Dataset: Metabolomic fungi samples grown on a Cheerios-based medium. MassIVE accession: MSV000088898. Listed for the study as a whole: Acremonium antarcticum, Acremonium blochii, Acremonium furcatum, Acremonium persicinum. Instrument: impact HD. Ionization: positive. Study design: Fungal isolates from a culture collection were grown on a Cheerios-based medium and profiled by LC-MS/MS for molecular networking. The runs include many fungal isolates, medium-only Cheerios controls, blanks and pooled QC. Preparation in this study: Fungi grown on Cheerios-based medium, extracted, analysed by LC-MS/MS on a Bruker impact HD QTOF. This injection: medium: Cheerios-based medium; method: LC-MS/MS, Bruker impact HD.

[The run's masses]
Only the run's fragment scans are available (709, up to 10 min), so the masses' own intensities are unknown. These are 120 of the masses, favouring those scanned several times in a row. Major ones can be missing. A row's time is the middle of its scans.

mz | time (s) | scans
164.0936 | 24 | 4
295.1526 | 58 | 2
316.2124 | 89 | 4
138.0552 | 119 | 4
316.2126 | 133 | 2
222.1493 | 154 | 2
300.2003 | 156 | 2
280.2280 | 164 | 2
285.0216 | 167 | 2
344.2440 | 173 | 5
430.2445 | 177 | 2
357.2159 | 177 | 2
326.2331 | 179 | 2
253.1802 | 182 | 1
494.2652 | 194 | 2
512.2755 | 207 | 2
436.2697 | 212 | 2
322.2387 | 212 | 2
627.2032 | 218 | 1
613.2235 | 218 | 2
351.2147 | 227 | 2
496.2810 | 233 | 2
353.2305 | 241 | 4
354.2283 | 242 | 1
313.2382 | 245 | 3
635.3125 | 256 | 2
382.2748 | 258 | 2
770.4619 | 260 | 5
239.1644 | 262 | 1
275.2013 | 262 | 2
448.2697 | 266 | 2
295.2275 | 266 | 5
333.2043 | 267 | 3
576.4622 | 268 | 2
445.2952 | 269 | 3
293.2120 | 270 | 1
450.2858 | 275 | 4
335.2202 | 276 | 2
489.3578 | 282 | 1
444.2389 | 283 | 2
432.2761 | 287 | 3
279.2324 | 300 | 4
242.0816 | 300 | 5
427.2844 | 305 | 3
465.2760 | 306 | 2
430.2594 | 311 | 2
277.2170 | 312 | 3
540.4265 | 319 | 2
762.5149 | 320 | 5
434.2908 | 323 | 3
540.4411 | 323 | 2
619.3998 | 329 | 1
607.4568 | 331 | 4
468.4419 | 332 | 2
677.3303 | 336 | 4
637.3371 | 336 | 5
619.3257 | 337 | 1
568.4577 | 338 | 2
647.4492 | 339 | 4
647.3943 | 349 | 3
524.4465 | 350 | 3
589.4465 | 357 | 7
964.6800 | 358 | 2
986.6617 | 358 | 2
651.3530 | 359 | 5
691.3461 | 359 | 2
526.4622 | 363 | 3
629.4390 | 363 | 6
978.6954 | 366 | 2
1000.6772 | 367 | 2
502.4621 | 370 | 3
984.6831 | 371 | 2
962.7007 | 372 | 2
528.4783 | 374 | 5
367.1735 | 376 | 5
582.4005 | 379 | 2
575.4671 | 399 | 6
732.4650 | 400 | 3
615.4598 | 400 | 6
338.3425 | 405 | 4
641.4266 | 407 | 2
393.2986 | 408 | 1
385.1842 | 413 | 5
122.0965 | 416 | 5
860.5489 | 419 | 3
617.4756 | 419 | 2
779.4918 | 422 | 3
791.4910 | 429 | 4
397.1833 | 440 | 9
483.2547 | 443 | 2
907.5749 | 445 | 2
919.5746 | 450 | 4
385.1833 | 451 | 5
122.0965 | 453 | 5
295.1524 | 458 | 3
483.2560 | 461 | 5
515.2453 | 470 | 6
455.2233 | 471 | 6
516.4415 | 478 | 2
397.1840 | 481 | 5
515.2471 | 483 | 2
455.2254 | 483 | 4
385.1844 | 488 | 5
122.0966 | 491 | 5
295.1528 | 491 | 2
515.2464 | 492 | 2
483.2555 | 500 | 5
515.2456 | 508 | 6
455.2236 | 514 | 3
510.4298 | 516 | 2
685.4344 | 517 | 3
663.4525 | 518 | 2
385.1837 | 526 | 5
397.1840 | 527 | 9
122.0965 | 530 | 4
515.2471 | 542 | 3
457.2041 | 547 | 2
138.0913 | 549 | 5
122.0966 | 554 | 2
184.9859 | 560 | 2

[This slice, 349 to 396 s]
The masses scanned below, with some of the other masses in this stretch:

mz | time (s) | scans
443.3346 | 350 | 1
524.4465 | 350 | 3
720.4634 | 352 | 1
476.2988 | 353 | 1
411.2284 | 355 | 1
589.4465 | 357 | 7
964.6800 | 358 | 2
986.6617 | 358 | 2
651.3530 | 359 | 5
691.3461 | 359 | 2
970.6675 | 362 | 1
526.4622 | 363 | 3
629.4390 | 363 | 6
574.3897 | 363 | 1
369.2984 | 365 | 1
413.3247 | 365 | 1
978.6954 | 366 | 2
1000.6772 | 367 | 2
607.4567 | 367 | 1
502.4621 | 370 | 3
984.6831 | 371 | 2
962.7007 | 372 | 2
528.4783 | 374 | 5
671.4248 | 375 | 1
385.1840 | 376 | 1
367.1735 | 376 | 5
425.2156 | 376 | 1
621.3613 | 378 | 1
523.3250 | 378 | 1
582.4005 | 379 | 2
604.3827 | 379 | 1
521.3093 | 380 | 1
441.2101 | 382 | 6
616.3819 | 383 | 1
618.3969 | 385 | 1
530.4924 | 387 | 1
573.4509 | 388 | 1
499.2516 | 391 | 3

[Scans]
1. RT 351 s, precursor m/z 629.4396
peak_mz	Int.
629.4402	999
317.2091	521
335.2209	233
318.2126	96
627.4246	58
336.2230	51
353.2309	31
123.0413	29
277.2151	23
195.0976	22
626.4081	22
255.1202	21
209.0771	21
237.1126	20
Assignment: C36H62NaO7+; most likely C36H62O7 as [M+Na]+. No structure assigned. (p = 0.83). Likely class: Fatty Acyls.
Peak assignments: 629.4402 C36H62NaO7+ precursor | 353.2309 C18H34NaO5+ | 317.2091 C18H30NaO3+ | 277.2151 C16H30NaO2+ | 255.1202 C11H20NaO5+

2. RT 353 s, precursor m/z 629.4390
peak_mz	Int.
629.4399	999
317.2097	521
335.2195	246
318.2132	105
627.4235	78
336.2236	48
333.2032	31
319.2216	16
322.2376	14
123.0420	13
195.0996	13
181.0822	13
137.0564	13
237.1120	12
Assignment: C36H62NaO7+; most likely C36H62O7 as [M+Na]+. No structure assigned. (p = 0.85). Likely class: Fatty Acyls.
Peak assignments: 629.4399 C36H62NaO7+ precursor | 335.2195 C18H32NaO4+ | 333.2032 C18H30NaO4+ | 317.2097 C18H30NaO3+

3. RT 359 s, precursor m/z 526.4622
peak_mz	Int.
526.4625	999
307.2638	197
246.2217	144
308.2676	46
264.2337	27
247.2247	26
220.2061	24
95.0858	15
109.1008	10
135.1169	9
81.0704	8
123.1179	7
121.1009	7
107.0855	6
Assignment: Ranked ion formulas (unconfirmed): C35H60NO2+, score 0.88. Top candidate: [M+H]+ of C35H59NO2. If C35H60NO2+: fragment formulas: 307.2638 C20H35O2+, 264.2337 C17H30NO+, 246.2217 C17H28N+, 220.2061 C15H26N+, 135.1169 C10H15+, 109.1008 C8H13+, 95.0858 C7H11+, 81.0704 C6H9+.

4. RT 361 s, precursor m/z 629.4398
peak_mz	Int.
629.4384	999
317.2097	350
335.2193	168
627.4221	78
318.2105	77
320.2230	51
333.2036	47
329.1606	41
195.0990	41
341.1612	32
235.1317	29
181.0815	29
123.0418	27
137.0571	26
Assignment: C36H62NaO7+; most likely C36H62O7 as [M+Na]+. No structure assigned. (p = 0.82). Likely class: Fatty Acyls. This scan alone may not settle the call.
Peak assignments: 629.4384 C36H62NaO7+ precursor | 341.1612 C17H25O7+ | 335.2193 C18H32NaO4+ | 333.2036 C18H30NaO4+ | 329.1606 C16H25O7+ | 317.2097 C18H30NaO3+ | 235.1317 C12H20NaO3+ | 195.0990 C9H16NaO3+ | 137.0571 C6H10NaO2+

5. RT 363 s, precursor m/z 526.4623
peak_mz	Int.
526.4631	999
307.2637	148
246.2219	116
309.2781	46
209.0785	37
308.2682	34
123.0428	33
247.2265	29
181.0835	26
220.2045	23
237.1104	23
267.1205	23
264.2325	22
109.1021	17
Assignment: Best ion formula, uncertain: C35H60NO2+. (p = 0.53).
Peak assignments: 526.4631 C35H60NO2+ precursor | 309.2781 C20H37O2+ | 307.2637 C20H35O2+ | 264.2325 C17H30NO+ | 246.2219 C17H28N+ | 109.1021 C8H13+

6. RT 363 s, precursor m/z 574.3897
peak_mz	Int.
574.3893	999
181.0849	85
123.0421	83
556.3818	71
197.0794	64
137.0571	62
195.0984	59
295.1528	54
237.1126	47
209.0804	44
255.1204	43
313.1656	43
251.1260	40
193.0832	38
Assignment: Not annotated.

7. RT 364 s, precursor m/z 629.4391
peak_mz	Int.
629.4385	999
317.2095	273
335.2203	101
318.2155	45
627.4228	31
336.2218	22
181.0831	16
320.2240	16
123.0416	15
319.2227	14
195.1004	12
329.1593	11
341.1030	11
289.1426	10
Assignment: C36H62NaO7+; most likely C36H62O7 as [M+Na]+. No structure assigned. (p = 0.84). Likely class: Fatty Acyls.
Peak assignments: 629.4385 C36H62NaO7+ precursor | 335.2203 C18H32NaO4+ | 317.2095 C18H30NaO3+ | 195.1004 C9H16NaO3+ | 181.0831 C8H14NaO3+

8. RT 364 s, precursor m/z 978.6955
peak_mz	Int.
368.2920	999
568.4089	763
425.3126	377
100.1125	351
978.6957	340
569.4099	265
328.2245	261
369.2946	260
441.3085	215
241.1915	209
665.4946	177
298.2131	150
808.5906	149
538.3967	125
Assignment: Fragments with one fitting formula: 100.1125 C6H14N+.

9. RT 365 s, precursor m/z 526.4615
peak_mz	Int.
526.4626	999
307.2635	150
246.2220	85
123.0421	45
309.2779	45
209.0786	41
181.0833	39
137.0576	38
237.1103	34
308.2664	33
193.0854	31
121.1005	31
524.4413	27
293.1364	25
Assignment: Unknown.

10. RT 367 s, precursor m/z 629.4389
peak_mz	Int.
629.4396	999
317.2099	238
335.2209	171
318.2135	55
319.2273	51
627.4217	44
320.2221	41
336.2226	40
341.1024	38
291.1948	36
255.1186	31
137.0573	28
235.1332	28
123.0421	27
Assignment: C36H62NaO7+; most likely C36H62O7 as [M+Na]+. No structure assigned. (p = 0.82). Likely class: Fatty Acyls. This scan alone may not settle the call.
Peak assignments: 629.4396 C36H62NaO7+ precursor | 319.2273 C20H31O3+ | 317.2099 C18H30NaO3+ | 235.1332 C14H19O3+ | 137.0573 C6H10NaO2+

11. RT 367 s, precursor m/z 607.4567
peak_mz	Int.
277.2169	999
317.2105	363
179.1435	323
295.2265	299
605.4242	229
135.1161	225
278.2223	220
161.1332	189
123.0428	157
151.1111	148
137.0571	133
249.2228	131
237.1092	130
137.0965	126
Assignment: This mass peaks at the same time as that of scan 1, and together they fit one molecule, C36H62O7, as [M+Na]+ there and [M+H]+ here. So this ion is probably C36H63O7+.
Peak assignments: 317.2105 C20H29O3+ | 295.2265 C18H31O3+ | 277.2169 C18H29O2+ | 249.2228 C17H29O+ | 179.1435 C12H19O+ | 161.1332 C12H17+ | 151.1111 C10H15O+ | 137.0965 C9H13O+ | 135.1161 C10H15+

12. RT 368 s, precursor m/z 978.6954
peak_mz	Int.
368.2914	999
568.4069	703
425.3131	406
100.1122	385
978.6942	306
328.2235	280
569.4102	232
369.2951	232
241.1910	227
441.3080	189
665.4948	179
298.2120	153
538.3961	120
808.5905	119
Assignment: Fragments with one fitting formula: 100.1122 C6H14N+.

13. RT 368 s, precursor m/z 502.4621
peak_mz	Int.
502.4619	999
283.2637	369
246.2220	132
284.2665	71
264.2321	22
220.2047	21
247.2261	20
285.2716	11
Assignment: Best ion formula, uncertain: C33H60NO2+. Another ion of the same compound would help confirm this. (p = 0.60).
Peak assignments: 502.4619 C33H60NO2+ precursor | 283.2637 C18H35O2+ | 264.2321 C17H30NO+ | 246.2220 C17H28N+

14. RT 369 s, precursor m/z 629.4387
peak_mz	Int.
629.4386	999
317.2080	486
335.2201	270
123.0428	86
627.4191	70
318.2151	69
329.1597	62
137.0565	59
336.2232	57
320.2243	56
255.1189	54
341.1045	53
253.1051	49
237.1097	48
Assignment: C36H62NaO7+; most likely C36H62O7 as [M+Na]+. No structure assigned. (p = 0.80). Likely class: Fatty Acyls. This scan alone may not settle the call.
Peak assignments: 629.4386 C36H62NaO7+ precursor | 335.2201 C18H32NaO4+ | 329.1597 C16H25O7+ | 317.2080 C18H30NaO3+ | 253.1051 C11H18NaO5+ | 237.1097 C11H18NaO4+

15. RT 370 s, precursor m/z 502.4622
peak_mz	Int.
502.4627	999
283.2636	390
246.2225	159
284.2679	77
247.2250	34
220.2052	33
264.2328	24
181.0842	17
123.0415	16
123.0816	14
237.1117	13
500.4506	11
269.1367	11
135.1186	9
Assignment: Ranked ion formulas (unconfirmed): C33H60NO2+, score 0.53. If C33H60NO2+: peaks explained: 283.2636 C18H35O2+, 264.2328 C17H30NO+, 246.2225 C17H28N+.

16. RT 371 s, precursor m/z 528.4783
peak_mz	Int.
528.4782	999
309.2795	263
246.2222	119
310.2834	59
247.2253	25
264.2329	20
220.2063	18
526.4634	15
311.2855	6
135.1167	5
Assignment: C35H62NO2+; most likely C35H61NO2 as [M+H]+. No structure assigned. (p = 0.80).
Peak assignments: 528.4782 C35H62NO2+ precursor | 309.2795 C20H37O2+ | 264.2329 C17H30NO+ | 246.2222 C17H28N+ | 220.2063 C15H26N+
Candidates for C35H61NO2 [M+H]+, with the chance of each: C=C1C2CN(CCOC(=O)CCCCCCCC=CCCCCCCCC)CC3C2C(C(C)C)CCC13C (in silico) 12% | not listed 88%

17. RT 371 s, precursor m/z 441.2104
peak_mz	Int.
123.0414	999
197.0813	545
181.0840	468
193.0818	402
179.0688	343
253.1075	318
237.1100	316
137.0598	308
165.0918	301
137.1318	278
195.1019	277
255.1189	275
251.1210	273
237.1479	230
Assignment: C20H34NaO9+; most likely C20H34O9 as [M+Na]+. No structure assigned. This scan alone may not settle the call. (p = 0.81).
Peak assignments: 253.1075 C13H17O5+ | 237.1479 C14H21O3+ | 237.1100 C11H18NaO4+ | 197.0813 C10H13O4+ | 195.1019 C11H15O3+ | 181.0840 C8H14NaO3+ | 179.0688 C8H12NaO3+ | 165.0918 C10H13O2+ | 137.1318 C10H17+ | 137.0598 C8H9O2+

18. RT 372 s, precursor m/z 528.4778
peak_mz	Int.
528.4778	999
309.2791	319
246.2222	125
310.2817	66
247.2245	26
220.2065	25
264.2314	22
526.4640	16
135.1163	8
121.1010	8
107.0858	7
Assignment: C35H62NO2+; most likely C35H61NO2 as [M+H]+. No structure assigned. (p = 0.80).
Peak assignments: 528.4778 C35H62NO2+ precursor | 309.2791 C20H37O2+ | 264.2314 C17H30NO+ | 246.2222 C17H28N+ | 220.2065 C15H26N+
Candidates for C35H61NO2 [M+H]+, with the chance of each: C=C1C2CN(CCOC(=O)CCCCCCCC=CCCCCCCCC)CC3C2C(C(C)C)CCC13C (in silico) 12% | not listed 88%

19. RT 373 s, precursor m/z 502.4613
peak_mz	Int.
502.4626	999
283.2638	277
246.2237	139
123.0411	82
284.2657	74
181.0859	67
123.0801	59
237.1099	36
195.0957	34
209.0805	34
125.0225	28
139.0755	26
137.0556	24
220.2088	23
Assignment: Not annotated.

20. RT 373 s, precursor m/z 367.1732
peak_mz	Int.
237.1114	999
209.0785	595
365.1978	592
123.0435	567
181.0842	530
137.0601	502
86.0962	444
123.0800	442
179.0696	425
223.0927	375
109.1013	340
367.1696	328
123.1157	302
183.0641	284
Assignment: Fragments with one fitting formula: 109.1013 C8H13+, 86.0962 C5H12N+. Often a marker: 86.0962 (leucine or isoleucine immonium); isomers are possible.

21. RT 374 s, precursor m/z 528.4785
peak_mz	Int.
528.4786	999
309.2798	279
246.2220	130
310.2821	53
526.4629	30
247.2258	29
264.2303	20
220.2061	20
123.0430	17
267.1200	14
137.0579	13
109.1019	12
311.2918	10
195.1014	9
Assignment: C35H62NO2+; most likely C35H61NO2 as [M+H]+. No structure assigned. (p = 0.79).
Peak assignments: 528.4786 C35H62NO2+ precursor | 309.2798 C20H37O2+ | 246.2220 C17H28N+ | 220.2061 C15H26N+ | 109.1019 C8H13+
Candidates for C35H61NO2 [M+H]+, with the chance of each: C=C1C2CN(CCOC(=O)CCCCCCCC=CCCCCCCCC)CC3C2C(C(C)C)CCC13C (in silico) 12% | not listed 88%

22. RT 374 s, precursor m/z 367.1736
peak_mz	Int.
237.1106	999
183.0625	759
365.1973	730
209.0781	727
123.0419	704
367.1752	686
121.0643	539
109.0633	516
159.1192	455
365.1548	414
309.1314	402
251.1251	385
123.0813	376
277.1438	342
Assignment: Best ion formula, uncertain: C17H28NaO7+. (p = 0.77).
Peak assignments: 367.1752 C17H28NaO7+ precursor | 309.1314 C14H22NaO6+ (C3H6O lost) | 277.1438 C16H21O4+ | 251.1251 C12H20NaO4+ | 237.1106 C11H18NaO4+ | 209.0781 C9H14NaO4+ | 183.0625 C7H12NaO4+ | 121.0643 C8H9O+ | 109.0633 C5H10NaO+

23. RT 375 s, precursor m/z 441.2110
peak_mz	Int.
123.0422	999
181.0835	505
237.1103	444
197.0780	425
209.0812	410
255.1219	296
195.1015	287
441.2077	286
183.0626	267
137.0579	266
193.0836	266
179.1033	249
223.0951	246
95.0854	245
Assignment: C20H34NaO9+; most likely C20H34O9 as [M+Na]+. No structure assigned. This scan alone may not settle the call. (p = 0.81).
Peak assignments: 441.2077 C20H34NaO9+ precursor | 255.1219 C11H20NaO5+ | 237.1103 C11H18NaO4+ | 223.0951 C10H16NaO4+ | 209.0812 C11H13O4+ | 197.0780 C8H14NaO4+ | 195.1015 C11H15O3+ | 193.0836 C9H14NaO3+ | 183.0626 C7H12NaO4+ | 181.0835 C8H14NaO3+ | 137.0579 C6H10NaO2+ | 95.0854 C7H11+

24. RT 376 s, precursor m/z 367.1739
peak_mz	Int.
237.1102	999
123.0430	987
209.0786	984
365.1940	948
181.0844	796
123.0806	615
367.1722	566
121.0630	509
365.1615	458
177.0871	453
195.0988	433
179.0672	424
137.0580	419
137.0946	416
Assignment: No annotation.

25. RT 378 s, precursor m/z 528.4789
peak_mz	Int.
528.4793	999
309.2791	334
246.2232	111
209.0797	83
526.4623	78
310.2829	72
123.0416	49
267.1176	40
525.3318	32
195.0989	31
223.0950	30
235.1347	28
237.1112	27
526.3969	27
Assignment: Best ion formula, uncertain: C35H62NO2+. (p = 0.60).
Peak assignments: 528.4793 C35H62NO2+ precursor | 309.2791 C20H37O2+ | 246.2232 C17H28N+

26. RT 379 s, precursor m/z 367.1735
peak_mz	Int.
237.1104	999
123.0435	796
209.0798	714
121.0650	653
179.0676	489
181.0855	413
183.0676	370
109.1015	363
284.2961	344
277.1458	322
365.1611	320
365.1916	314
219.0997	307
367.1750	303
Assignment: Best ion formula, uncertain: C17H28NaO7+. (p = 0.55).
Peak assignments: 367.1750 C17H28NaO7+ precursor | 237.1104 C11H18NaO4+ | 219.0997 C11H16NaO3+ | 181.0855 C10H13O3+ | 179.0676 C8H12NaO3+ | 121.0650 C8H9O+ | 109.1015 C8H13+

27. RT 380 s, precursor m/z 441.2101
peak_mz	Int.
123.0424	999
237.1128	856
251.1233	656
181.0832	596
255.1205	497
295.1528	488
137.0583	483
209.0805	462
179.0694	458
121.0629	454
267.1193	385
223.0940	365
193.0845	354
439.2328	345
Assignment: C20H34NaO9+; most likely C20H34O9 as [M+Na]+. No structure assigned. This scan alone may not settle the call. (p = 0.81).
Peak assignments: 295.1528 C14H24NaO5+ | 255.1205 C11H20NaO5+ | 237.1128 C13H17O4+ | 223.0940 C10H16NaO4+ | 209.0805 C11H13O4+ | 193.0845 C9H14NaO3+ | 181.0832 C8H14NaO3+ | 137.0583 C6H10NaO2+ | 121.0629 C6H10NaO+

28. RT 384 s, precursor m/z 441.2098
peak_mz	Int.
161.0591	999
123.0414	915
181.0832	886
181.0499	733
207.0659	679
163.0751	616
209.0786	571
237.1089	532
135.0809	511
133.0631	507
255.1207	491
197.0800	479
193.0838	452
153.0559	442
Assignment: C20H34NaO9+; most likely C20H34O9 as [M+Na]+. No structure assigned. This scan alone may not settle the call. (p = 0.76).
Peak assignments: 255.1207 C11H20NaO5+ | 209.0786 C9H14NaO4+ | 207.0659 C11H11O4+ | 193.0838 C9H14NaO3+ | 181.0832 C8H14NaO3+ | 181.0499 C9H9O4+ | 163.0751 C10H11O2+ | 161.0591 C10H9O2+ | 135.0809 C9H11O+ | 133.0631 C7H10NaO+

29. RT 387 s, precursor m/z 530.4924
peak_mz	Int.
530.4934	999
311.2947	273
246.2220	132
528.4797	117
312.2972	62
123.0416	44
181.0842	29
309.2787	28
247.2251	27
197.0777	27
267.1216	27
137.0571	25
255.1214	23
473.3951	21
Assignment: Ranked ion formulas (unconfirmed): C35H64NO2+, score 0.17.

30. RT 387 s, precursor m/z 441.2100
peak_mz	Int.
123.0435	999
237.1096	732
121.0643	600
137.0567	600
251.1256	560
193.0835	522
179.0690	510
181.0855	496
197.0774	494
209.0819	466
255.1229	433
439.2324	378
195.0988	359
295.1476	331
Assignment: C20H34NaO9+; most likely C20H34O9 as [M+Na]+. No structure assigned. This scan alone may not settle the call. (p = 0.81).
Peak assignments: 255.1229 C13H19O5+ | 251.1256 C12H20NaO4+ | 237.1096 C11H18NaO4+ | 209.0819 C11H13O4+ | 195.0988 C9H16NaO3+ | 193.0835 C9H14NaO3+ | 181.0855 C10H13O3+ | 179.0690 C8H12NaO3+ | 137.0567 C6H10NaO2+ | 121.0643 C8H9O+

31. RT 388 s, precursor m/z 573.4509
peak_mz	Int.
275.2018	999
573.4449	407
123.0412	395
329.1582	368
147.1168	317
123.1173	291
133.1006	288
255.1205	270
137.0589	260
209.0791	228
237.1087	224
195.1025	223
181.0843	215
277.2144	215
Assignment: Best ion formula, uncertain: C36H61O5+.

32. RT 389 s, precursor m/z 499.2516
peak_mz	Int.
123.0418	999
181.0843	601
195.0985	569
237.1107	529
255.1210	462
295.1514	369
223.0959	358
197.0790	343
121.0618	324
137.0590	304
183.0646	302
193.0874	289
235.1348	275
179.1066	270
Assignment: No annotation.

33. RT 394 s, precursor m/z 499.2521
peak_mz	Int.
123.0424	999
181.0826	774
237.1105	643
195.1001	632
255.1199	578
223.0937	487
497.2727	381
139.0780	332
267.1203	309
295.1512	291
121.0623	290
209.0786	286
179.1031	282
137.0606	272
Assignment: Fragments with one fitting formula: 137.0606 C8H9O2+.

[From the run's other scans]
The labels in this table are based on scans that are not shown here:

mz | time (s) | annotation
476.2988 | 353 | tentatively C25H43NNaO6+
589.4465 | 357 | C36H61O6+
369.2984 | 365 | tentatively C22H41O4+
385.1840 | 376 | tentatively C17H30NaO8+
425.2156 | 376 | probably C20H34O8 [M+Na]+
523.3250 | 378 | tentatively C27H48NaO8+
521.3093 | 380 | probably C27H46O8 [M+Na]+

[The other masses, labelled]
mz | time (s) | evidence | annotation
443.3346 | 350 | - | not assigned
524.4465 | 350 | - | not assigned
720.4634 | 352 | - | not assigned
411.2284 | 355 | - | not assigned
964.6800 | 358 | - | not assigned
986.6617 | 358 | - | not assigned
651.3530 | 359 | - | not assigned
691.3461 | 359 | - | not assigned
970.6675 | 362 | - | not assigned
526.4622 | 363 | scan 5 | tentatively C35H60NO2+
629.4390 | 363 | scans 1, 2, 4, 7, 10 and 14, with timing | probably [M+Na]+ of the molecule that gives 607.4567 (C36H62O7)
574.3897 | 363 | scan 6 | not assigned
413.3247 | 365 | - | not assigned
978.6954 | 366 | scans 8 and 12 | not assigned
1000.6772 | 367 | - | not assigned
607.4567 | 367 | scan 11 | probably C36H62O7 [M+H]+
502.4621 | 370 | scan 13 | tentatively C33H60NO2+
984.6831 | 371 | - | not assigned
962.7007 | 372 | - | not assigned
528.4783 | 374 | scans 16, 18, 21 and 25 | probably C35H61NO2 [M+H]+
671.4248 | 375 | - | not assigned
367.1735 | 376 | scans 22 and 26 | tentatively C17H28NaO7+
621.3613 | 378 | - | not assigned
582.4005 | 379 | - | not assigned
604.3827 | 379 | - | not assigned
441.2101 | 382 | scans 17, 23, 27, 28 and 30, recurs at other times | probably C20H34O9 [M+Na]+ (perhaps background, or a peak's tail)
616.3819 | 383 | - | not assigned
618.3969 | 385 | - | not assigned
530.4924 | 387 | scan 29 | not assigned
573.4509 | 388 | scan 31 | tentatively C36H61O5+
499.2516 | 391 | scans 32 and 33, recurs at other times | not assigned (perhaps background, or a peak's tail)

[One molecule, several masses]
- At 367 s, 2 masses probably come from one molecule, C36H62O7: 607.4567 [M+H]+ and 629.4390 [M+Na]+.